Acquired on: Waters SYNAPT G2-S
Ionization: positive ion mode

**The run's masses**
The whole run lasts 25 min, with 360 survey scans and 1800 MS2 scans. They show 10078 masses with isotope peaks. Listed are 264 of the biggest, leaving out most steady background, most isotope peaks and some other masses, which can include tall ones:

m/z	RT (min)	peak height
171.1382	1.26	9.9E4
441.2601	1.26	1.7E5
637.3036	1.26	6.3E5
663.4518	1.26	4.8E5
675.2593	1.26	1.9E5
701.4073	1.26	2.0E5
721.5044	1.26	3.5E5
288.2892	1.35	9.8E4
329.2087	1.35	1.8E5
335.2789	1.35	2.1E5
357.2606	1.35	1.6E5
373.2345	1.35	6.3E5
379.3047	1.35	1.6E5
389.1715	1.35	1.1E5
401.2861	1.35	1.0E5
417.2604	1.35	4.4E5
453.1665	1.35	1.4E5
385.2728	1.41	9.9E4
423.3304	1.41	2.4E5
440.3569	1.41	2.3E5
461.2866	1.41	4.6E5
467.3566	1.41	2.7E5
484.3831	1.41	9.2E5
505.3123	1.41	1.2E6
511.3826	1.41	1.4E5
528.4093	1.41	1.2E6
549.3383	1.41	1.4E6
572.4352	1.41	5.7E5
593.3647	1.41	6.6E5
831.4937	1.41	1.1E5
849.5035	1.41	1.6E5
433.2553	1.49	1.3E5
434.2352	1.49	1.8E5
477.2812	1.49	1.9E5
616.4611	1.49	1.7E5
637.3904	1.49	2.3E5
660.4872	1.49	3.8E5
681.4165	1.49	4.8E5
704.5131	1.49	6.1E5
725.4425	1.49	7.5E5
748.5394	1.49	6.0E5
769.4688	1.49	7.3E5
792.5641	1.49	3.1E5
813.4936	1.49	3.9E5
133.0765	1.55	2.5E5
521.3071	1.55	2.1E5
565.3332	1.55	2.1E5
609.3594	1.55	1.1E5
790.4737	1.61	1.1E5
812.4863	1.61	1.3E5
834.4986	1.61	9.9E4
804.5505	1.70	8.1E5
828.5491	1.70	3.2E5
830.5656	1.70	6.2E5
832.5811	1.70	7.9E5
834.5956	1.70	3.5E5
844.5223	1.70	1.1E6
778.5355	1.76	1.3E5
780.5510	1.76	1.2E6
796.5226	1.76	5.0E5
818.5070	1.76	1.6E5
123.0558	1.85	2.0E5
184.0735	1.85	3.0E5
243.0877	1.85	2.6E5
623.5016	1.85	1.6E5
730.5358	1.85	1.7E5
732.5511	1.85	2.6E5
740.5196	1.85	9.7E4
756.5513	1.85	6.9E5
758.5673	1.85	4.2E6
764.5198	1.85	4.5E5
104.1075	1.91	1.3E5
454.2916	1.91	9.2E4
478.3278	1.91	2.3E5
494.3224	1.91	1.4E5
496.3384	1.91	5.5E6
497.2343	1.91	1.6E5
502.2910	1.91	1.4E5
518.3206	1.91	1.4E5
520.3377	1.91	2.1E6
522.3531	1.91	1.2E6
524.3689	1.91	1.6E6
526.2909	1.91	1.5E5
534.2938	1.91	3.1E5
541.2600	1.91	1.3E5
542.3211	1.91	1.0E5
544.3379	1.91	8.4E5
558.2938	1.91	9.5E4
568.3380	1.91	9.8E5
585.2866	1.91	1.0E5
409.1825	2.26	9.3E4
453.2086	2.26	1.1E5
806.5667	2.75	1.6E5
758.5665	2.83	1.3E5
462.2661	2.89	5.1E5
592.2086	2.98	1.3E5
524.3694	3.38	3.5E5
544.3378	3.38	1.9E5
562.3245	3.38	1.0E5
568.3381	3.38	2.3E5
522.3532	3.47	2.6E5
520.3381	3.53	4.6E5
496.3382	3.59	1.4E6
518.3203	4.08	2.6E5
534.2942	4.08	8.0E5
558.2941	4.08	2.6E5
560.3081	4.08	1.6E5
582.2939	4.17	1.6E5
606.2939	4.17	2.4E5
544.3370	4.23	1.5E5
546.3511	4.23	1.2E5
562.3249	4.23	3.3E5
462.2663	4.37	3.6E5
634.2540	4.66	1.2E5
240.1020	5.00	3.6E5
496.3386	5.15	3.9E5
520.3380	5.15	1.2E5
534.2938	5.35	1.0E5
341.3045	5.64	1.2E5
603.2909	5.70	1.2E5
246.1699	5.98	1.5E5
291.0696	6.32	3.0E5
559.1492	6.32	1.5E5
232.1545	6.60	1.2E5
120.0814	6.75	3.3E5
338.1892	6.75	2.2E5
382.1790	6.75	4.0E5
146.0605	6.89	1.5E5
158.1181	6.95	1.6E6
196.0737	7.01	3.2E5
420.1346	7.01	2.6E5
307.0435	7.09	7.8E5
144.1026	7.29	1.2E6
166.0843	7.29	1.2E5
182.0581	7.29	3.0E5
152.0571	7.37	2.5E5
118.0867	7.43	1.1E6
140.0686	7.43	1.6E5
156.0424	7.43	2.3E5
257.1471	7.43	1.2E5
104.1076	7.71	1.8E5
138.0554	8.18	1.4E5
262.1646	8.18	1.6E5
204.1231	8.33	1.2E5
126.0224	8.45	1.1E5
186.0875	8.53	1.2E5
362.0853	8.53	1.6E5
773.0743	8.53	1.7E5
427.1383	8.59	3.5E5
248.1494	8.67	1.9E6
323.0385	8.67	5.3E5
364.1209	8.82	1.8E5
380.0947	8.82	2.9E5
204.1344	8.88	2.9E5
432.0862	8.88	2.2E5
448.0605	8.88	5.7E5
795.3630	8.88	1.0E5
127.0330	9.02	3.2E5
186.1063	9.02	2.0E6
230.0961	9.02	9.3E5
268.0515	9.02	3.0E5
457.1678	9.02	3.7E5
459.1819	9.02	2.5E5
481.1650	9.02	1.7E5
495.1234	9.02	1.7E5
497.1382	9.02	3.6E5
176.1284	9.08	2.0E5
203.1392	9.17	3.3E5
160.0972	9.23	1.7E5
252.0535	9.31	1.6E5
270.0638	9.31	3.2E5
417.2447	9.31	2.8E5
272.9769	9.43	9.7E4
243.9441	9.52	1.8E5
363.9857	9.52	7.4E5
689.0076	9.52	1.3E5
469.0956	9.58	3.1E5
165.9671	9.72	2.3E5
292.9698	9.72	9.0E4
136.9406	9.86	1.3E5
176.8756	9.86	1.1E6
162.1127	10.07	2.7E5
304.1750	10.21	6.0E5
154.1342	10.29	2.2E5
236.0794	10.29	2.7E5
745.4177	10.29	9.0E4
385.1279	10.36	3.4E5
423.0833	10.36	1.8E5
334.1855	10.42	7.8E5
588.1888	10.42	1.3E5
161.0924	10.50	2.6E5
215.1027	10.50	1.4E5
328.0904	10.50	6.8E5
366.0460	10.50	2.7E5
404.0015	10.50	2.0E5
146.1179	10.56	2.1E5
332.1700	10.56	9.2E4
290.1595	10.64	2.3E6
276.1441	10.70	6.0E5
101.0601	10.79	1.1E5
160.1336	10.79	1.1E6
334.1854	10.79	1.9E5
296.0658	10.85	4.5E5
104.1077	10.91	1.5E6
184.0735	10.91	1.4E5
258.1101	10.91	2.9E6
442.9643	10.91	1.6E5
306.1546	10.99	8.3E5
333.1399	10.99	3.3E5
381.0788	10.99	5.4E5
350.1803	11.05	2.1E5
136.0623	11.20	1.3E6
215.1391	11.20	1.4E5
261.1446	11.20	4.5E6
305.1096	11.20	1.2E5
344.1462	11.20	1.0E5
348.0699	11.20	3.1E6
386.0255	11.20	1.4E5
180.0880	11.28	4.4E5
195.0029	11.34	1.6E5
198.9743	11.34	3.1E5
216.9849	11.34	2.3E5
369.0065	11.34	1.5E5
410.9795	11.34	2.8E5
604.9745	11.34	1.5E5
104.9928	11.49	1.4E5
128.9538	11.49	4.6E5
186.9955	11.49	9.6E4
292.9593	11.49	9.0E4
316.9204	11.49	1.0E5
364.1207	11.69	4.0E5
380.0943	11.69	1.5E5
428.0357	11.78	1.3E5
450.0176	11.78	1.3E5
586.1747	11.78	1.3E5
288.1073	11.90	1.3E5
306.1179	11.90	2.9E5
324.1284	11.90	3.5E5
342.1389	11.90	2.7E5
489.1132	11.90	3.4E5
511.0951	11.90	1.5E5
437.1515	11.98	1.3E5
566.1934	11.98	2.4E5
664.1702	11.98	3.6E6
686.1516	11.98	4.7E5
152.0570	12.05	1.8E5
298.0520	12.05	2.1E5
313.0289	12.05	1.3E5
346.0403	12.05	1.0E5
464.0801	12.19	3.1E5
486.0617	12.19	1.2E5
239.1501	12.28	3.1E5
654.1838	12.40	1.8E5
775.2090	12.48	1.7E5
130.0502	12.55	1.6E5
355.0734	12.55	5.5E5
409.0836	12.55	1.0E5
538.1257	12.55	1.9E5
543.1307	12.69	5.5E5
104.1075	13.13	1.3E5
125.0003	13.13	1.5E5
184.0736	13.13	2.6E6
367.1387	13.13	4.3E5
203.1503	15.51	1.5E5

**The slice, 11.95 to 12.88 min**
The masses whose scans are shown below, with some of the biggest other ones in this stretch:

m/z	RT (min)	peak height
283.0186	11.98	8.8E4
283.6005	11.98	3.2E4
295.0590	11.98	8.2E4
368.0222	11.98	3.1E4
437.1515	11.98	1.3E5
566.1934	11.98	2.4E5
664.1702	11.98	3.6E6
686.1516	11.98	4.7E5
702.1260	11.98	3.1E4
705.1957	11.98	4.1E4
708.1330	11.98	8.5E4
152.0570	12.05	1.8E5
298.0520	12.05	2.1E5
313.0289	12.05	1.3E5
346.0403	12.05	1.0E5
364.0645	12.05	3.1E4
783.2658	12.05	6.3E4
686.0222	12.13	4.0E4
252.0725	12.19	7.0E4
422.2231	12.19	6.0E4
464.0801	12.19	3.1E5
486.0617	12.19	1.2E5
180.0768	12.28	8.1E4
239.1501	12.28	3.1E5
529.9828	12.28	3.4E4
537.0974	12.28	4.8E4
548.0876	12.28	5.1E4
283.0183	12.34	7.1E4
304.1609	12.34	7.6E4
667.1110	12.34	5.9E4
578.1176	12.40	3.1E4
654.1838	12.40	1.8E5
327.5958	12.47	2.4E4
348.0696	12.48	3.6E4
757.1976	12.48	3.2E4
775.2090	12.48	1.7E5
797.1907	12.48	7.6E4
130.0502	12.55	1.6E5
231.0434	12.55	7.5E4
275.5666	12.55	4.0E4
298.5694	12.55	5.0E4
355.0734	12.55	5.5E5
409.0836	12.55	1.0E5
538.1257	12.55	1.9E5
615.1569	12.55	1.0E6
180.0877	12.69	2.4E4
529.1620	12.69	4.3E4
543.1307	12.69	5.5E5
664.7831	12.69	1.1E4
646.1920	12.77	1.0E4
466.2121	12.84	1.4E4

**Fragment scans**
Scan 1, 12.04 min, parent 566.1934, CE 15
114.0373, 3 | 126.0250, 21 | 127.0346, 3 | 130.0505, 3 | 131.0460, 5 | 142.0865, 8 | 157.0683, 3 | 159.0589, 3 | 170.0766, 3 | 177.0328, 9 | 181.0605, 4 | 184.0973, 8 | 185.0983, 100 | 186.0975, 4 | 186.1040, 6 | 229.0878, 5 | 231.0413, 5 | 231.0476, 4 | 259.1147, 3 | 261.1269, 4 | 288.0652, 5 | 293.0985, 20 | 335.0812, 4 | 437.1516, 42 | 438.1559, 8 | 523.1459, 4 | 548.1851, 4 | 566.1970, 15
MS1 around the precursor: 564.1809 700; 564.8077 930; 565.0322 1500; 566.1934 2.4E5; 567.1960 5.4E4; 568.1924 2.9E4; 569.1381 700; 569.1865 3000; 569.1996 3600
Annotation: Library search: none. Formula candidates: C29H32N3O7S+ 0.12. Precursor loses C5H7NO3 to 437.1516. Small ions: 142.0865 C7H12NO2+.

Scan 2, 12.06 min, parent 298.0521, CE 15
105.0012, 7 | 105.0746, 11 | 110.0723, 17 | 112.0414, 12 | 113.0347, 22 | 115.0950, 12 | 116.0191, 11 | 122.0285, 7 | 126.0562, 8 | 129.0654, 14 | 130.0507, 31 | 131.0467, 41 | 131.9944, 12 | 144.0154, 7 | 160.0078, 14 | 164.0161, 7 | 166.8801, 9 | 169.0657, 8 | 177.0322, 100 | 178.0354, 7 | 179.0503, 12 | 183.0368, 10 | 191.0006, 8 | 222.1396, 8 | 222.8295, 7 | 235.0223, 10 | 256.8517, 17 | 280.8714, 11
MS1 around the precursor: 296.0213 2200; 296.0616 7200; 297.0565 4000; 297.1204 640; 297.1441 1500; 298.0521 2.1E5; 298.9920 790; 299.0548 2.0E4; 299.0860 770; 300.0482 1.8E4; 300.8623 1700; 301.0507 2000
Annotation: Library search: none. Formula: undetermined.

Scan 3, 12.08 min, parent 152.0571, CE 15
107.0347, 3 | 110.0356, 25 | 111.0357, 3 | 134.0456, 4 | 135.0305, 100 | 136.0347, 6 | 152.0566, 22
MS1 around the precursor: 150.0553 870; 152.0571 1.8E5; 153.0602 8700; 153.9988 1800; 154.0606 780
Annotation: The ion is C5H6N5O+. (p = 1.00). Class: Imidazopyrimidines.
Peaks:
110.0356 C4H4N3O+ (CH2N2 lost)
134.0456 C5H4N5+ (H2O lost)
135.0305 C5H3N4O+ (NH3 lost)
152.0566 C5H6N5O+ (precursor)

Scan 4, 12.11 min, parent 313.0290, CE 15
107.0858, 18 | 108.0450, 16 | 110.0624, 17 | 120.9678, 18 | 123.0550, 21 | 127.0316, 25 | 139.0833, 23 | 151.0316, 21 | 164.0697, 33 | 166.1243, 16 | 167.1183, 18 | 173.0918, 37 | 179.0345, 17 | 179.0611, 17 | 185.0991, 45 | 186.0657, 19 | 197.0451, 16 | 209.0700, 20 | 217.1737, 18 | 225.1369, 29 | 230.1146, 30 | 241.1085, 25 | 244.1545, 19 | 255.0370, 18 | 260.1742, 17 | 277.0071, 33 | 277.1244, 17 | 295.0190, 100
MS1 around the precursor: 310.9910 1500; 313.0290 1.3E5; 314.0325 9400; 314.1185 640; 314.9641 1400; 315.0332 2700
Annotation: Tentative composition C7H15NaO10P+. Some main peaks are unassigned, so the spectrum may be mixed.

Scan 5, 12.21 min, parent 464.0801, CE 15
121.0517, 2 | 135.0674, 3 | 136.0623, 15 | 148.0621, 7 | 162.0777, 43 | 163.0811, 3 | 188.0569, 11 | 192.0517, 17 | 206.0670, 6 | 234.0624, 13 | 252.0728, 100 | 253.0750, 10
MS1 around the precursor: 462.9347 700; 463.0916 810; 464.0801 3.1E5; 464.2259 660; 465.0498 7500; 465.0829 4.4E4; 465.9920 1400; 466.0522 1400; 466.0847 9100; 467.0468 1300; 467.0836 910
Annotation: Putatively 2-[[9-[(2S,3S,4R,5R)-3,4-dihydroxy-5-(phosphonooxymethyl)oxolan-2-yl]purin-6-yl]amino]butanedioic acid (C14H18N5O11P, [M+H]+): C(CC(=O)O)(Nc1ncnc2c1ncn2C1OC(COP(=O)(O)O)C(O)C1O)C(=O)O. Belongs to Nucleosides, nucleotides, and analogues > Purine nucleotides.
Peaks:
121.0517 C5H5N4+
135.0674 C6H7N4+
136.0623 C5H6N5+ protonated adenine
148.0621 C6H6N5+
162.0777 C7H8N5+
188.0569 C8H6N5O+

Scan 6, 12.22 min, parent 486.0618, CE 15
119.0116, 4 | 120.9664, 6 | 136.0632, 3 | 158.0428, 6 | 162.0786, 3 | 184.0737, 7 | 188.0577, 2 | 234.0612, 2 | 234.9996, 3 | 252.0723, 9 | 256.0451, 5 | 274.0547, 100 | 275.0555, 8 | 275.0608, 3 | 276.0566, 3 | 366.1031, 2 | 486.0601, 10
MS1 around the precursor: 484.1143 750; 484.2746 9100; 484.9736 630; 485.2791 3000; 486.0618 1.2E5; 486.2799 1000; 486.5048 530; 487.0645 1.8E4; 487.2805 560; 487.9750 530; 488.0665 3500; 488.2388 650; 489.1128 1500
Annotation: Comes out with scan 5, and the two masses fit one molecule, C14H18N5O11P, as [M+H]+ there and [M+Na]+ here. Without that clue: [M+Na]+ of C14H18N5O11P, probably N(6)-(1,2-dicarboxyethyl)-AMP, O=C(O)CC(Nc1ncnc2c1ncn2C1OC(COP(=O)(O)O)C(O)C1O)C(=O)O. (p = 0.78). Class: Purine nucleotides.
Peaks:
158.0428 C4H9NNaO4+
486.0601 C14H18N5NaO11P+ (precursor)
Chance of each structure for C14H18N5O11P [M+Na]+:
0.78 N(6)-(1,2-dicarboxyethyl)-AMP, O=C(O)CC(Nc1ncnc2c1ncn2C1OC(COP(=O)(O)O)C(O)C1O)C(=O)O
0.22 other

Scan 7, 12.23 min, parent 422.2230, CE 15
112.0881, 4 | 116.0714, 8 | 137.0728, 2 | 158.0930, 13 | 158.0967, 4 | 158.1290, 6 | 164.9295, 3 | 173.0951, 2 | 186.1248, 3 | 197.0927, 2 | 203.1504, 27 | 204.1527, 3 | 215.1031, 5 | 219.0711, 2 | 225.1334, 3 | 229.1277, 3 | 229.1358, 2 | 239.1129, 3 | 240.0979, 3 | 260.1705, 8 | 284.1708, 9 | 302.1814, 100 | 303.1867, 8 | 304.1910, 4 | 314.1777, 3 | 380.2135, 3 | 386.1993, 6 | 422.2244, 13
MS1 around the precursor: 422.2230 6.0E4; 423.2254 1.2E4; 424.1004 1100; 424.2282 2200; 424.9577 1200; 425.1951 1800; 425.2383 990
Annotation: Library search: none. Formula: undetermined. Small ions: 158.1290 C7H16N3O+, 116.0714 C5H10NO2+.

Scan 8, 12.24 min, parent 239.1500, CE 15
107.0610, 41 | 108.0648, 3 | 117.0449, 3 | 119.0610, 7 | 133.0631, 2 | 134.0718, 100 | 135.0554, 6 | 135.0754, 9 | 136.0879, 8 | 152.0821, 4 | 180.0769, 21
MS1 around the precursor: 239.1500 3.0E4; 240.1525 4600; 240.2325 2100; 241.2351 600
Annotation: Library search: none. Formula candidates: C11H19N4O2+ 0.82. Top candidate: [M+H]+ of C11H18N4O2. Under C11H19N4O2+: assigned ions: 180.0769 C8H10N3O2+, 152.0821 C7H10N3O+, 136.0879 C7H10N3+, 135.0554 C7H7N2O+, 134.0718 C7H8N3+, 119.0610 C7H7N2+, 107.0610 C6H7N2+. Precursor loses C3H9N to 180.0769.

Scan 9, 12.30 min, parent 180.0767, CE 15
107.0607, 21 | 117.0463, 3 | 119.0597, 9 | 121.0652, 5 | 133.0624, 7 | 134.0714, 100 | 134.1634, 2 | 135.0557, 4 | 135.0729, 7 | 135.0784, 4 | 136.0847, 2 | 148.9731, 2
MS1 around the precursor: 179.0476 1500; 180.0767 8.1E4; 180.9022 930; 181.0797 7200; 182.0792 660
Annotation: Tentative composition C8H10N3O2+. The call may need more than this one scan. (p = 0.84).
Peaks:
107.0607 C6H7N2+ (C2H3NO2 lost)
134.0714 C7H8N3+ (CH2O2 lost)
135.0557 C7H7N2O+ (CH3NO lost)
Chance of each structure for C8H9N3O2 [M+H]+:
0.36 5,6,7,8-tetrahydropyrido[3,4-b]pyrazine-7-carboxylic acid, O=C(O)C1Cc2nccnc2CN1
0.64 other

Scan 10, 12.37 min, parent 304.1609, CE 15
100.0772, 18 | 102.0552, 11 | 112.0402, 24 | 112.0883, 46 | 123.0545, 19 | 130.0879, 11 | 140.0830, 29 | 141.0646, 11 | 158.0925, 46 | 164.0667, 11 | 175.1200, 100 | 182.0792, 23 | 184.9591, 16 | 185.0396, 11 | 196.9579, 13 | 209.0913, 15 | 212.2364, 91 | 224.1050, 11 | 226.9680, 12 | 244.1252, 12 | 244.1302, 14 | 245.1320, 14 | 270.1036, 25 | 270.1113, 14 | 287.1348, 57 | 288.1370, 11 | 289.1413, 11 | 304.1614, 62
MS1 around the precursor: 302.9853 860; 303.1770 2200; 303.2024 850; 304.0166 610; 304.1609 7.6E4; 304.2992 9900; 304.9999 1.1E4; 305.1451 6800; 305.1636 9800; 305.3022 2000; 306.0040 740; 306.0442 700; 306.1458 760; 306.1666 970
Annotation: Tentative composition C11H22N5O5+. (p = 0.58).
Peaks:
102.0552 C4H8NO2+
112.0402 C5H6NO2+
140.0830 C6H10N3O+
158.0925 C6H12N3O2+
164.0667 C4H10N3O4+
175.1200 C6H15N4O2+
209.0913 C8H11N5O2+•
244.1302 C10H18N3O4+ (CH4N2O lost)
287.1348 C11H19N4O5+ (NH3 lost)
304.1614 C11H22N5O5+ (precursor)
Chance of each structure for C11H21N5O5 [M+H]+:
0.38 gamma-Glutamylarginine, N=C(N)NCCCC(NC(=O)CCC(N)C(=O)O)C(=O)O
0.62 other

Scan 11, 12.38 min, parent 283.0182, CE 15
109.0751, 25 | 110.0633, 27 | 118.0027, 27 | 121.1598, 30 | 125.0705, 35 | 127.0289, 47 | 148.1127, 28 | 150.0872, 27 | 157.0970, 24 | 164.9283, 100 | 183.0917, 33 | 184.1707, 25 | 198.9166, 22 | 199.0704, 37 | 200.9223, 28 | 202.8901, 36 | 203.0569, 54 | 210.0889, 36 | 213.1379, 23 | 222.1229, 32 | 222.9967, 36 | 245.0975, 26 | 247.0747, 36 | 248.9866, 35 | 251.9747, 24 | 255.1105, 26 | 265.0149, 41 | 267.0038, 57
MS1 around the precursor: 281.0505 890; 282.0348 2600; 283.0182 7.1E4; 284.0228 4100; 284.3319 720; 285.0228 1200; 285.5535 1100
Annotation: Tentative composition C6H13NaO9P+. Some main peaks are unassigned, so the spectrum may be mixed.

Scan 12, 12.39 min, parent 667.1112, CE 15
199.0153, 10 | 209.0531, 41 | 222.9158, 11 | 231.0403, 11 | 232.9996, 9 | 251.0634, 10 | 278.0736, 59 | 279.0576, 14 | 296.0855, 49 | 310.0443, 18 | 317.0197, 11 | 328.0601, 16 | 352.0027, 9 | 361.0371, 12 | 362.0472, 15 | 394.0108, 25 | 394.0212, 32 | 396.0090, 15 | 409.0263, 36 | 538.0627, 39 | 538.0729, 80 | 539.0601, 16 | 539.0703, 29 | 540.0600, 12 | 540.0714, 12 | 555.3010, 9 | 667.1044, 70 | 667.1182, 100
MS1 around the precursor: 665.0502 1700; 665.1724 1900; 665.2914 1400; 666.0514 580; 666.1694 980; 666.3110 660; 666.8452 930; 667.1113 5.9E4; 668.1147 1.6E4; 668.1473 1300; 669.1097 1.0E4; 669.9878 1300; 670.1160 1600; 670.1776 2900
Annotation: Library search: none. Formula: undetermined. Precursor loses C5H7NO3 to 538.0729.

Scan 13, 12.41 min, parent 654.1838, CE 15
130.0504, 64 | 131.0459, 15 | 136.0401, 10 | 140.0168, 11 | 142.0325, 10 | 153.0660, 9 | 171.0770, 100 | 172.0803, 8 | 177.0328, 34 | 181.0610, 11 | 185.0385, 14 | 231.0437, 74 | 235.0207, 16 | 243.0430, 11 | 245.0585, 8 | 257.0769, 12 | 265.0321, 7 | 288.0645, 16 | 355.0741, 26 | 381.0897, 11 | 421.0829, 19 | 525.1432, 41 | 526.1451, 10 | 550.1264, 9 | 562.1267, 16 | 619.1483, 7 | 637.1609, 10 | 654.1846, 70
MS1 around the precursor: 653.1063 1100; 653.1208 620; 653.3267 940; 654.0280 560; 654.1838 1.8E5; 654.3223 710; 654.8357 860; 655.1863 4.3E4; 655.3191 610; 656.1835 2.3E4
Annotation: Tentative composition C22H36N7O12S2+. (p = 0.50).
Peaks:
130.0504 C5H8NO3+
131.0459 C4H7N2O3+
136.0401 C7H6NO2+
140.0168 C6H6NOS+
142.0325 C6H8NOS+
153.0660 C7H9N2O2+
171.0770 C7H11N2O3+
177.0328 C5H9N2O3S+
181.0610 C8H9N2O3+
257.0769 C10H13N2O6+
525.1432 C17H29N6O9S2+
619.1483 C22H31N6O11S2+ (H2O + NH3 lost)
637.1609 C22H33N6O12S2+ (NH3 lost)
654.1846 C22H36N7O12S2+ (precursor)

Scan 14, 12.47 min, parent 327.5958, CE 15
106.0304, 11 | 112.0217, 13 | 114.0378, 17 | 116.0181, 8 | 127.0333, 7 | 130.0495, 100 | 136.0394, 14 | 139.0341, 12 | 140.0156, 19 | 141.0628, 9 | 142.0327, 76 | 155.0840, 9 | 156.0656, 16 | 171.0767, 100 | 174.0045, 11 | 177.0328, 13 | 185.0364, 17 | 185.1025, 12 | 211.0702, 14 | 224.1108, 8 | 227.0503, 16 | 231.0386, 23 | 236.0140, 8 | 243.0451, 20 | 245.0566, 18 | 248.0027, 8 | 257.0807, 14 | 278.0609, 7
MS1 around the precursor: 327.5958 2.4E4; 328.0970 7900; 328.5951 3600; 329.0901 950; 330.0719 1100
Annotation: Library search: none. Formula: undetermined.

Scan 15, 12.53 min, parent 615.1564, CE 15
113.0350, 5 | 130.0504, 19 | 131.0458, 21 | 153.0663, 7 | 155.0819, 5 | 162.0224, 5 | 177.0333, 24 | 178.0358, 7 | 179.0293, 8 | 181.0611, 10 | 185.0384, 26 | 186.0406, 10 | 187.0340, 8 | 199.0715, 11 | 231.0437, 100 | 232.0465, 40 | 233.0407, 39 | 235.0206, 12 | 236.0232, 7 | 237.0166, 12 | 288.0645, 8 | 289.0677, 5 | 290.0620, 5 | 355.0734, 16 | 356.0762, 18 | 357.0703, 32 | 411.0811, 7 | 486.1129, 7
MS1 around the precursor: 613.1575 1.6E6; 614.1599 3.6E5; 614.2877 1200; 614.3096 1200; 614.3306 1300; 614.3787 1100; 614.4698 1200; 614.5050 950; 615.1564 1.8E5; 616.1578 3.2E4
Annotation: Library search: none. Formula candidates: C21H28N8O12P+ 0.13. Small ions: 155.0819 C7H11N2O2+, 153.0663 C7H9N2O2+, 130.0504 C5H8NO3+, 113.0350 C4H5N2O2+.

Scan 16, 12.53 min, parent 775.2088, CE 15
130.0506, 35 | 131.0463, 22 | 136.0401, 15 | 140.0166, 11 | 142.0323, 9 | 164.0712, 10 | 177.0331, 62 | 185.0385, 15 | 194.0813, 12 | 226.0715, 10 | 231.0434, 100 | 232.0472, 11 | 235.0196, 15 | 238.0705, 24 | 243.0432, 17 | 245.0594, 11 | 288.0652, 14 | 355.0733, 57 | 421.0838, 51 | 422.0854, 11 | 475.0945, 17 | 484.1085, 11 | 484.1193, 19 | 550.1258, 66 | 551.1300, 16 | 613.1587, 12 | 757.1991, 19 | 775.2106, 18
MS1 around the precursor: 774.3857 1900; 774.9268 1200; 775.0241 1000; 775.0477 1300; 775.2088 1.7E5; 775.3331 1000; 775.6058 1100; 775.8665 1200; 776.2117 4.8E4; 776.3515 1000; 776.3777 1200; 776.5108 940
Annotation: Tentative composition C26H43N6O17S2+. (p = 0.59).
Peaks:
130.0506 C5H8NO3+
131.0463 C4H7N2O3+
136.0401 C7H6NO2+
140.0166 C6H6NOS+
142.0323 C6H8NOS+
164.0712 C9H10NO2+
194.0813 C10H12NO3+
231.0434 C8H11N2O4S+
775.2106 C26H43N6O17S2+ (precursor)
Chance of each structure for C26H42N6O17S2 [M+H]+:
0.17 NC(CCC(=O)NC(CSSCC(NC(=O)CCC(NCC(=O)C(O)C(O)C(O)CO)C(=O)O)C(=O)NCC(=O)O)C(=O)NCC(=O)O)C(=O)O (in silico)
0.83 other

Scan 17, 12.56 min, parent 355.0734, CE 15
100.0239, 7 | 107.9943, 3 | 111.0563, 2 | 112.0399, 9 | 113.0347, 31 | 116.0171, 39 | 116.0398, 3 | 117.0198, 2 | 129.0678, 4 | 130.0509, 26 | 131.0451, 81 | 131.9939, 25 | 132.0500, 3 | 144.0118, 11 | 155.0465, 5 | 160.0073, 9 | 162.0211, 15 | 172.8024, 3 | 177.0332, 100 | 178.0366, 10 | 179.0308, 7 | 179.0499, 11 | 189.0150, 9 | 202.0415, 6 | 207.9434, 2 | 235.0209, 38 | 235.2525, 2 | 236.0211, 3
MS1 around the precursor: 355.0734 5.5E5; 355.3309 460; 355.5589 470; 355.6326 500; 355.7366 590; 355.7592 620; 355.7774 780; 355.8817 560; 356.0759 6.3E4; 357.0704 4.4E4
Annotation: [M+H]+ of C10H18N4O6S2; a weak lead is Cys-Gly disulfide, NC(CSSCC(N)C(=O)NCC(=O)O)C(=O)NCC(=O)O or something close to it. (p = 0.52).
Peaks:
112.0399 C5H6NO2+
113.0347 C4H5N2O2+
116.0171 C4H6NOS+
130.0509 C5H8NO3+
131.0451 C4H7N2O3+
144.0118 C5H6NO2S+
155.0465 C6H7N2O3+
160.0073 C5H6NO3S+
177.0332 C5H9N2O3S+
179.0499 C5H11N2O3S+
235.0209 C7H11N2O3S2+
Chance of each structure for C10H18N4O6S2 [M+H]+:
0.40 Cys-Gly disulfide, NC(CSSCC(N)C(=O)NCC(=O)O)C(=O)NCC(=O)O
0.60 other

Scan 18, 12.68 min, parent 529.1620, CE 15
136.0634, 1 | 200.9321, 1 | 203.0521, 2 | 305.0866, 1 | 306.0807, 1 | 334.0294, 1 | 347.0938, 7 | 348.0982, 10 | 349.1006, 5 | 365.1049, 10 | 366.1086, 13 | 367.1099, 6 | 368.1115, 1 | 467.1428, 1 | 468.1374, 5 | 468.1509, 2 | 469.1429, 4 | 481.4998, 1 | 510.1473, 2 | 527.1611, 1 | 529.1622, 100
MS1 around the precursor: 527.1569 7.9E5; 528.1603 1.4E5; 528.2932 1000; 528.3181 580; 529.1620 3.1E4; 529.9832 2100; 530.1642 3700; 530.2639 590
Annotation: Tentative composition C18H32NaO16+. What was isolated is the M+2 isotope of that ion.

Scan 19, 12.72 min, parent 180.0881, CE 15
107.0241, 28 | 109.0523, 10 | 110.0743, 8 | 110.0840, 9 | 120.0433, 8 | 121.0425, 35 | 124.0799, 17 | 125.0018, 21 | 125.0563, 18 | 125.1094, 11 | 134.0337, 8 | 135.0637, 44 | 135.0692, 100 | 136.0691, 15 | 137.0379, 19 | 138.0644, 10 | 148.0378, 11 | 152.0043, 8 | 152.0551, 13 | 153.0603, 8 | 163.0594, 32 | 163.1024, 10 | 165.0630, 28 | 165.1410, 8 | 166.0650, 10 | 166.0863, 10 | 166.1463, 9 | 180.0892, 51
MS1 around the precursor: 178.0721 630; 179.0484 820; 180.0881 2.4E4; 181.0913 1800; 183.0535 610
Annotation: Tentative composition C7H10N5O+. This scan alone may not settle the call. Some main peaks are unassigned, so the spectrum may be mixed.

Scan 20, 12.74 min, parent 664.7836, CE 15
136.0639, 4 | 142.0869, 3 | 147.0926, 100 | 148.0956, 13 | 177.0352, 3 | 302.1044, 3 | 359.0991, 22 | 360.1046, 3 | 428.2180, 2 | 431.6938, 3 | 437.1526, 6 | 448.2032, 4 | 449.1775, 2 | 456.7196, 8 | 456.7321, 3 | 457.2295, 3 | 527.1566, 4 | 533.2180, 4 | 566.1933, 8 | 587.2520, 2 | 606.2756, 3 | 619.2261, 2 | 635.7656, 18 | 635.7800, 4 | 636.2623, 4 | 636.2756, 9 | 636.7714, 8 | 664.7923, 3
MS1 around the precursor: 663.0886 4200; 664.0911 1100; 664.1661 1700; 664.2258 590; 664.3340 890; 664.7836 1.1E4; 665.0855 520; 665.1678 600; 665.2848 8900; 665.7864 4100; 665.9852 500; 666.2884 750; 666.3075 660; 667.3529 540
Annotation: Reads as multiply charged ion. This ion alone may not settle the call. (p = 0.90) The spectrum may be mixed.

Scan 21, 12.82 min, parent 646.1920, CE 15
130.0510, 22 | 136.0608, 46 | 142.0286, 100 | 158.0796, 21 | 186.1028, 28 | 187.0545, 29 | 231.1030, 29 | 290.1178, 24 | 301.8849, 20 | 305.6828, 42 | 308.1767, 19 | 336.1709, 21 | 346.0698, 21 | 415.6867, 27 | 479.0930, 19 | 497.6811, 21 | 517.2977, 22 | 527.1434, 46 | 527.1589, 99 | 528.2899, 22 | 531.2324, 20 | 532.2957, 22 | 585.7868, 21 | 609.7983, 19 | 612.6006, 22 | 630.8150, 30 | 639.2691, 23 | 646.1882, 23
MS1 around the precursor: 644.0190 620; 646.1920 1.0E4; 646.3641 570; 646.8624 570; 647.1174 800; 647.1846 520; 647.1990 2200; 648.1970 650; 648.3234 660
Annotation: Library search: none. Formula candidates: C38H29N3NaO6+ 0.09. Small ions: 130.0510 C5H8NO3+. The spectrum may be mixed.

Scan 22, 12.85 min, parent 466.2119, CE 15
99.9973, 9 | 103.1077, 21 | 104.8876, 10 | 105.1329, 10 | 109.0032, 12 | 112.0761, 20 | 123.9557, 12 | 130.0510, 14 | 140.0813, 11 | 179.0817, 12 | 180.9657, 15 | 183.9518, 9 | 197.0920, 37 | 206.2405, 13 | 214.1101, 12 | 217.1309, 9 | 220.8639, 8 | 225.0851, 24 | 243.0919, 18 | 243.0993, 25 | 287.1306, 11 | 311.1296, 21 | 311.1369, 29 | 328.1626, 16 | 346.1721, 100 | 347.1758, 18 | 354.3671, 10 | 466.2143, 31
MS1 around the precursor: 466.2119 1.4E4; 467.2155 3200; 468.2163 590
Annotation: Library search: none. Formula: undetermined. Small ions: 130.0510 C5H8NO3+, 112.0761 C6H10NO+.

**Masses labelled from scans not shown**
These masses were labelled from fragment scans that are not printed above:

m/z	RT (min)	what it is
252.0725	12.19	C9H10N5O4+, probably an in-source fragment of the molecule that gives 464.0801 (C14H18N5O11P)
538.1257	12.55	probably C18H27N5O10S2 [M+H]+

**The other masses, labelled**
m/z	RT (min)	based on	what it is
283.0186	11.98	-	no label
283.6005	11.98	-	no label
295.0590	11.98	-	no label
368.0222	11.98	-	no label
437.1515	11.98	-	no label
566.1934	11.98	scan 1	no label
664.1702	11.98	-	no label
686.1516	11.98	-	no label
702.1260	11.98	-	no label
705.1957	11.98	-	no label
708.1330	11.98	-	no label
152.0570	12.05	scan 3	C5H6N5O+
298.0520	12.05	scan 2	no label
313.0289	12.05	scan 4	tentatively C7H15NaO10P+ (the spectrum may be mixed)
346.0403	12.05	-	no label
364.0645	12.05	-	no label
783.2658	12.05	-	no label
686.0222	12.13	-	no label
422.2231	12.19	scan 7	no label
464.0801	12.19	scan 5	putatively 2-[[9-[(2S,3S,4R,5R)-3,4-dihydroxy-5-(phosphonooxymethyl)oxolan-2-yl]purin-6-yl]amino]butanedioic acid, C14H18N5O11P [M+H]+
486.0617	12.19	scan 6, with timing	likely N(6)-(1,2-dicarboxyethyl)-AMP, C14H18N5O11P [M+Na]+, though it may just be [M+Na]+ of the molecule that gives 464.0801 (C14H18N5O11P)
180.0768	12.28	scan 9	tentatively C8H10N3O2+
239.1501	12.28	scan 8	no label
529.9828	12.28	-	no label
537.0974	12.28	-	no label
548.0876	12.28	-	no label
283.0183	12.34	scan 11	tentatively C6H13NaO9P+ (the spectrum may be mixed)
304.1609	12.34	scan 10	tentatively C11H22N5O5+
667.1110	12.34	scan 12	no label
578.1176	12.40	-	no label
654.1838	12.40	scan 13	tentatively C22H36N7O12S2+
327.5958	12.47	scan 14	no label
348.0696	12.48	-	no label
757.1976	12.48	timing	probably [M+H-H2O]+ of the molecule that gives 775.2090 (tentatively C26H42N6O17S2)
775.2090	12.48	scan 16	tentatively C26H43N6O17S2+, which with 797.1907, 757.1976 and 231.0434 fits [M+H]+ of C26H42N6O17S2
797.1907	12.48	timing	probably [M+Na]+ of the molecule that gives 775.2090 (tentatively C26H42N6O17S2)
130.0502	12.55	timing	probably an in-source fragment of the molecule that gives 355.0734 (tentatively Cys-Gly disulfide or an isomer)
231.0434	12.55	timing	probably an in-source fragment of the molecule that gives 775.2090 (tentatively C26H42N6O17S2)
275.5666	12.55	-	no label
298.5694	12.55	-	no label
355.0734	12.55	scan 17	tentatively Cys-Gly disulfide or an isomer, C10H18N4O6S2 [M+H]+
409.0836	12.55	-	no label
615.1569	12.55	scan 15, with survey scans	probably an isotope peak of 613.1579
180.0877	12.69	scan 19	tentatively C7H10N5O+ (the spectrum may be mixed)
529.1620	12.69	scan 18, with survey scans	probably an isotope peak of 527.1569
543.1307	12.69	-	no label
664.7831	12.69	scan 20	probably a multiply charged ion
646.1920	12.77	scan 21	no label
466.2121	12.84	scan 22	no label

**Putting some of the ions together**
- At 12.19 min, 2 masses probably come from one molecule, putatively 2-[[9-[(2S,3S,4R,5R)-3,4-dihydroxy-5-(phosphonooxymethyl)oxolan-2-yl]purin-6-yl]amino]butanedioic acid (C14H18N5O11P): 464.0801 [M+H]+ and 252.0725 fragment.
- At 12.48 min, 4 masses probably come from one molecule, C26H42N6O17S2: 775.2090 [M+H]+, 797.1907 [M+Na]+, 757.1976 [M+H-H2O]+ and 231.0434 fragment.
- At 12.55 min, 2 masses probably come from one molecule, tentatively Cys-Gly disulfide or an isomer (C10H18N4O6S2): 355.0734 [M+H]+ and 130.0502 fragment.